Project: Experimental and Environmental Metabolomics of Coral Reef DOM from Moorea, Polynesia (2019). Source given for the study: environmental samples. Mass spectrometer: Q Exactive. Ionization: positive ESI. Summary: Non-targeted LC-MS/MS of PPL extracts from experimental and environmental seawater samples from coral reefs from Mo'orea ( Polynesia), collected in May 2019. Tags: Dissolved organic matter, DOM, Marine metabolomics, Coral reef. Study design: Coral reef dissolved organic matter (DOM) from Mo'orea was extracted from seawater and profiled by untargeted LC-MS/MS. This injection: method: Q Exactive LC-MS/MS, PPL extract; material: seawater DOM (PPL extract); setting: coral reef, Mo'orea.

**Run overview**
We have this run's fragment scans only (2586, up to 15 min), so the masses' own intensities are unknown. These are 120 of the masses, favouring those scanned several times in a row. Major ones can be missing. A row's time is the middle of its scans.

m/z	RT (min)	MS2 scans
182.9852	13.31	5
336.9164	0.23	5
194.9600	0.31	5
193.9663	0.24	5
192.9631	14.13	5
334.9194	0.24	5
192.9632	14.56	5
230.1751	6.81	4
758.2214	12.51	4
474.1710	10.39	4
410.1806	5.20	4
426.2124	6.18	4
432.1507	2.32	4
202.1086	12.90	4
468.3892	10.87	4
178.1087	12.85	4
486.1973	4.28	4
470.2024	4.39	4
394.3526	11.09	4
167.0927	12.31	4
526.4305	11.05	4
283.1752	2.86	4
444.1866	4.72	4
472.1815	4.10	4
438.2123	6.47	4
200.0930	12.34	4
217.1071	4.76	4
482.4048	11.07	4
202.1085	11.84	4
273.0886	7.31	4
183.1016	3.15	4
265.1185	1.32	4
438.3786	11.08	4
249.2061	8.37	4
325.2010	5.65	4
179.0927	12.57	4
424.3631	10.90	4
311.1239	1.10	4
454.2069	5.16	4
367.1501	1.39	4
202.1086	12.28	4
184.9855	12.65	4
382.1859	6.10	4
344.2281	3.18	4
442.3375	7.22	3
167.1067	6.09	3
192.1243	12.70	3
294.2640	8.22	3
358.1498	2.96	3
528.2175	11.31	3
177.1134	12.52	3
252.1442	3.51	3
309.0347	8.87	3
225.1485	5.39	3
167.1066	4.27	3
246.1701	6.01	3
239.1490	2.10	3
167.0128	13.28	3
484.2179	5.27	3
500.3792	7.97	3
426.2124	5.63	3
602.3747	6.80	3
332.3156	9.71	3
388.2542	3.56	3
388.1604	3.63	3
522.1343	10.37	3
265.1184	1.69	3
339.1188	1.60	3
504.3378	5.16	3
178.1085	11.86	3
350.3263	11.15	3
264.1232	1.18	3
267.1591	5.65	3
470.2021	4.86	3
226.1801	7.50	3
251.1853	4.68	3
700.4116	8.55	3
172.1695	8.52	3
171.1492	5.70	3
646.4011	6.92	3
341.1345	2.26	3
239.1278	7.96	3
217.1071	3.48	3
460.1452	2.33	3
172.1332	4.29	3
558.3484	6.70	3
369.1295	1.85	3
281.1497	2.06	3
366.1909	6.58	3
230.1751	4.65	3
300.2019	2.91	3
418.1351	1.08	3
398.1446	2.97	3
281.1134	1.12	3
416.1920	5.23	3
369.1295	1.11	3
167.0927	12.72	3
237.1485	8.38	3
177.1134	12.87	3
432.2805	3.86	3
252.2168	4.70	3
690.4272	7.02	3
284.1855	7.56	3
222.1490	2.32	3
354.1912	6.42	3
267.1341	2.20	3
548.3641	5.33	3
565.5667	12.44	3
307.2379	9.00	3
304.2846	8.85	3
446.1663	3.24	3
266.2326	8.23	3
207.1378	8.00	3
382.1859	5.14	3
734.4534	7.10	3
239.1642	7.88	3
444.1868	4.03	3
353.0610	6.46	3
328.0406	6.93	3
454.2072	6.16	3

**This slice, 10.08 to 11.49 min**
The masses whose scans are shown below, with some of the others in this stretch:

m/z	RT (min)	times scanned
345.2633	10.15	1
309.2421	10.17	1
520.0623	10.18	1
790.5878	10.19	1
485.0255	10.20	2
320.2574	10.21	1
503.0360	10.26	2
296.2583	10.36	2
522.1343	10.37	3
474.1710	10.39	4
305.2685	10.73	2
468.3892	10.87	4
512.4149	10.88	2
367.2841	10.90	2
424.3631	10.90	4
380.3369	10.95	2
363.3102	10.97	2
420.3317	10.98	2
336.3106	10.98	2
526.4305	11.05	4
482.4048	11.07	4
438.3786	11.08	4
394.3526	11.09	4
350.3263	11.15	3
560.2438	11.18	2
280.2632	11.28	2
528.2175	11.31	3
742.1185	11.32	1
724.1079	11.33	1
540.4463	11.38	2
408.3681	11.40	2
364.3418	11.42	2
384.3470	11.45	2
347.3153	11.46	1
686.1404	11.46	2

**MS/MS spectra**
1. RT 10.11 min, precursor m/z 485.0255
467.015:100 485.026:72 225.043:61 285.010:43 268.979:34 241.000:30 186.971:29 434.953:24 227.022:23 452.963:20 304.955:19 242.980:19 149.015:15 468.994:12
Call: Mass differences fit H2O to 467.015.

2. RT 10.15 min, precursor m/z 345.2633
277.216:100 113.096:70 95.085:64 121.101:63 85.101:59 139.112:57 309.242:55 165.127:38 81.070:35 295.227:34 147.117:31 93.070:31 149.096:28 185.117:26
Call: Tentatively the lipid FA 18:1;O3 methyl ester (C19H36O5, [M+H]+).
Fragment ions: m/z 309.242 C19H33O3+; m/z 295.227 C18H31O3+; m/z 277.216 C18H29O2+; m/z 185.117 C10H17O3+; m/z 165.127 C11H17O+; m/z 149.096 C10H13O+; m/z 147.117 C11H15+; m/z 139.112 C9H15O+; m/z 121.101 C9H13+; m/z 113.096 C7H13O+; m/z 95.085 C7H11+; m/z 93.070 C7H9+; m/z 85.101 C6H13+; m/z 81.070 C6H9+

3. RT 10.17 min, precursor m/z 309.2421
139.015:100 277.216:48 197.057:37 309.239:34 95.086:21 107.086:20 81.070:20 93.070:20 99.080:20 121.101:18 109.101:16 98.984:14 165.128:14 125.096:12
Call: Appears at about the same time as scan 2, and the two masses fit one molecule, C19H36O5, as [M+H]+ there and [M+H-2H2O]+ here. The ion is then C19H33O3+.
Fragment ions: m/z 277.216 C18H29O2+; m/z 165.128 C11H17O+; m/z 125.096 C8H13O+; m/z 121.101 C9H13+; m/z 109.101 C8H13+; m/z 107.086 C8H11+; m/z 99.080 C6H11O+; m/z 95.086 C7H11+; m/z 93.070 C7H9+; m/z 81.070 C6H9+

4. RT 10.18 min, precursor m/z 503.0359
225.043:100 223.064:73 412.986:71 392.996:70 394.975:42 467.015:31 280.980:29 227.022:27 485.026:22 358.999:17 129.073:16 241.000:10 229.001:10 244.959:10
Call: Mass differences fit H2O to 485.026, 2 H2O to 467.015.

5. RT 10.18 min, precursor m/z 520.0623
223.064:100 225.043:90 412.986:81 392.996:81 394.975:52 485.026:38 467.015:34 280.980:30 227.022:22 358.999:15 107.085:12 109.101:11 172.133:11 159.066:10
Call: Mass differences fit H2O + NH3 to 485.026. Fragments with one fitting formula: 172.133 C9H18NO2+, 109.101 C8H13+, 107.085 C8H11+.

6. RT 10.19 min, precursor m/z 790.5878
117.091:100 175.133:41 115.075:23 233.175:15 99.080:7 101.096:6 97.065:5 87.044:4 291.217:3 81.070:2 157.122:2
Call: [M+NH4]+ of C39H80O14, probably CC(O)COC(C)COC(C)COC(C)COC(C)COC(C)COC(C)COC(C)COC(C)COC(C)COC(C)COC(C)COC(C)CO. Likely class: Organooxygen compounds.
Fragment ions: m/z 233.175 C12H25O4+; m/z 175.133 C9H19O3+; m/z 117.091 C6H13O2+; m/z 115.075 C6H11O2+; m/z 101.096 C6H13O+; m/z 99.080 C6H11O+; m/z 97.065 C6H9O+
Structure candidates for C39H80O14 [M+NH4]+, most likely first: CC(O)COC(C)COC(C)COC(C)COC(C)COC(C)COC(C)COC(C)COC(C)COC(C)COC(C)COC(C)COC(C)CO, p=76%; other, p=24%

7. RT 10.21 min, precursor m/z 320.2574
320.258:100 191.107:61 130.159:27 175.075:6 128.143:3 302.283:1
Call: Best ion formula, uncertain: C20H34NO2+. A better scan would help confirm this.
Fragment ions: m/z 320.258 precursor; m/z 191.107 C12H15O2+; m/z 175.075 C11H11O2+; m/z 130.159 C8H20N+; m/z 128.143 C8H18N+

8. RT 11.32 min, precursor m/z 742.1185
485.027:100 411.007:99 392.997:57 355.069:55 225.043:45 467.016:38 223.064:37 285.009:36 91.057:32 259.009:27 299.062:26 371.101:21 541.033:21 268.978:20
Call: No annotation.

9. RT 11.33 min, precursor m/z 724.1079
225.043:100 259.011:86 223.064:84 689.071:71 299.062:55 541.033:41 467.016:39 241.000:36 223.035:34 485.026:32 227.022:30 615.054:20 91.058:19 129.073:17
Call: Mass differences fit H2O + NH3 to 689.071.

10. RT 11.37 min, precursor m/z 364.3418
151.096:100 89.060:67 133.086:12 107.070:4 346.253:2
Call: Tentatively 2-[2-(2-tetradecoxyethoxy)ethoxy]ethanol, CCCCCCCCCCCCCCOCCOCCOCCO or a related isomer (C20H42O4, [M+NH4]+). Likely class: Organooxygen compounds.
Fragment ions: m/z 151.096 C6H15O4+; m/z 107.070 C4H11O3+

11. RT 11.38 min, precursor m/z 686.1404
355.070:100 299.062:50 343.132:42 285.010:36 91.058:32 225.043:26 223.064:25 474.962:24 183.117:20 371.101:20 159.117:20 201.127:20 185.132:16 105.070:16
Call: Fragments with one fitting formula: 159.117 C12H15+, 105.070 C8H9+.

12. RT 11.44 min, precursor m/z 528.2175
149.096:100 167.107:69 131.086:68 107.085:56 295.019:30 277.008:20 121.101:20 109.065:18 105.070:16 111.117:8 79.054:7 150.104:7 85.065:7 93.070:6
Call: Fragments with one fitting formula: 167.107 C10H15O2+, 149.096 C10H13O+, 131.086 C10H11+, 121.101 C9H13+, 111.117 C8H15+, 109.065 C7H9O+, 107.085 C8H11+, 105.070 C8H9+, 93.070 C7H9+, 85.065 C5H9O+, 79.054 C6H7+.

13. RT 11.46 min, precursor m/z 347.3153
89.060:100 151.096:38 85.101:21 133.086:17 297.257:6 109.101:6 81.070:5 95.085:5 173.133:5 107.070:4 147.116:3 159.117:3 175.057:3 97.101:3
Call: Appears at about the same time as scan 10, and together they fit one molecule, C20H42O4, as [M+NH4]+ there and [M+H]+ here. [M+H]+ of C20H42O4; probably 2-[2-(2-tetradecoxyethoxy)ethoxy]ethanol, CCCCCCCCCCCCCCOCCOCCOCCO or a near isomer. Likely class: Organooxygen compounds.
Fragment ions: m/z 151.096 C6H15O4+; m/z 109.101 C8H13+; m/z 95.085 C7H11+; m/z 85.101 C6H13+; m/z 81.070 C6H9+

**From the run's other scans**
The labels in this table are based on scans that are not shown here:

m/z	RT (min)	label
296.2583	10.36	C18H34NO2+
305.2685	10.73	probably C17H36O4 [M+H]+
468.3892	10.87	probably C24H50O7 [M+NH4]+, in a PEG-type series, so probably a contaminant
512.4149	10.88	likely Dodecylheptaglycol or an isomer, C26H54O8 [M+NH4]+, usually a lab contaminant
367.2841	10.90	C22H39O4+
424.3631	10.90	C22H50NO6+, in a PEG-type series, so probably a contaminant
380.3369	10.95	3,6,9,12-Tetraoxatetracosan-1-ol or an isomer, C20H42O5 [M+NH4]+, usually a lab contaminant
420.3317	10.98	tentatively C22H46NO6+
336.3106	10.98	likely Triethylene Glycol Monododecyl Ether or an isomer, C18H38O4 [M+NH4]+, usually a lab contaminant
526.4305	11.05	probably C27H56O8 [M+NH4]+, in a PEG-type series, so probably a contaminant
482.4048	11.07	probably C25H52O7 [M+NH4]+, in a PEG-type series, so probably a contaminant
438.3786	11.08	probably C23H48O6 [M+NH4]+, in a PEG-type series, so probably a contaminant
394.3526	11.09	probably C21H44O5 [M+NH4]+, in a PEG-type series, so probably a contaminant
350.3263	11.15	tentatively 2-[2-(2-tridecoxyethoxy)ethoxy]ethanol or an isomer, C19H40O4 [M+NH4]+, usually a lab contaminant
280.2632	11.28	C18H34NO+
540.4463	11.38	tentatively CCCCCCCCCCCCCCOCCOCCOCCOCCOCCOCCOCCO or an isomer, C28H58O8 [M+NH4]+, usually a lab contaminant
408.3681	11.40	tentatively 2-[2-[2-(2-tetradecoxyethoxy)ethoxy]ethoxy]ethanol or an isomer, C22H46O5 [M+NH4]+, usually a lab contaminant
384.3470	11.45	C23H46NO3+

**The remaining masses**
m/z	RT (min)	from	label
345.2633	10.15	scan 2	tentatively FA 18:1;O3 methyl ester, C19H36O5 [M+H]+
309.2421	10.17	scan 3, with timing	probably [M+H-2H2O]+ of the molecule that gives 345.2633 (tentatively FA 18:1;O3 methyl ester)
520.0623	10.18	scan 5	no label
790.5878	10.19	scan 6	likely CC(O)COC(C)COC(C)COC(C)COC(C)COC(C)COC(C)COC(C)COC(C)COC(C)COC(C)COC(C)COC(C)CO, C39H80O14 [M+NH4]+, usually a lab contaminant
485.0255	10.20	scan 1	no label
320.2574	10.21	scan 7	tentatively C20H34NO2+
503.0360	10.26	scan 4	no label
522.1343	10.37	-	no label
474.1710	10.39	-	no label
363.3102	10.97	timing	probably [M+H]+ of the molecule that gives 380.3369 (3,6,9,12-Tetraoxatetracosan-1-ol or an isomer), usually a lab contaminant
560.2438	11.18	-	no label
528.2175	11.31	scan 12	no label
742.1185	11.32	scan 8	no label
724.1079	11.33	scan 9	no label
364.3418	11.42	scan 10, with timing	probably [M+NH4]+ of the molecule that gives 347.3153 (likely 2-[2-(2-tetradecoxyethoxy)ethoxy]ethanol or an isomer), usually a lab contaminant
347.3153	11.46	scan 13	likely 2-[2-(2-tetradecoxyethoxy)ethoxy]ethanol or an isomer, C20H42O4 [M+H]+, usually a lab contaminant
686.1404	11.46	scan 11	no label

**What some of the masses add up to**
- At 10.15 min, 2 masses probably come from one molecule, tentatively FA 18:1;O3 methyl ester (C19H36O5): 345.2633 [M+H]+ and 309.2421 [M+H-2H2O]+.
- At 10.95 min, 2 masses probably come from one molecule, 3,6,9,12-Tetraoxatetracosan-1-ol or an isomer (C20H42O5), usually a lab contaminant: 380.3369 [M+NH4]+ and 363.3102 [M+H]+.
- At 11.46 min, 2 masses probably come from one molecule, likely 2-[2-(2-tetradecoxyethoxy)ethoxy]ethanol or an isomer (C20H42O4), usually a lab contaminant: 347.3153 [M+H]+ and 364.3418 [M+NH4]+.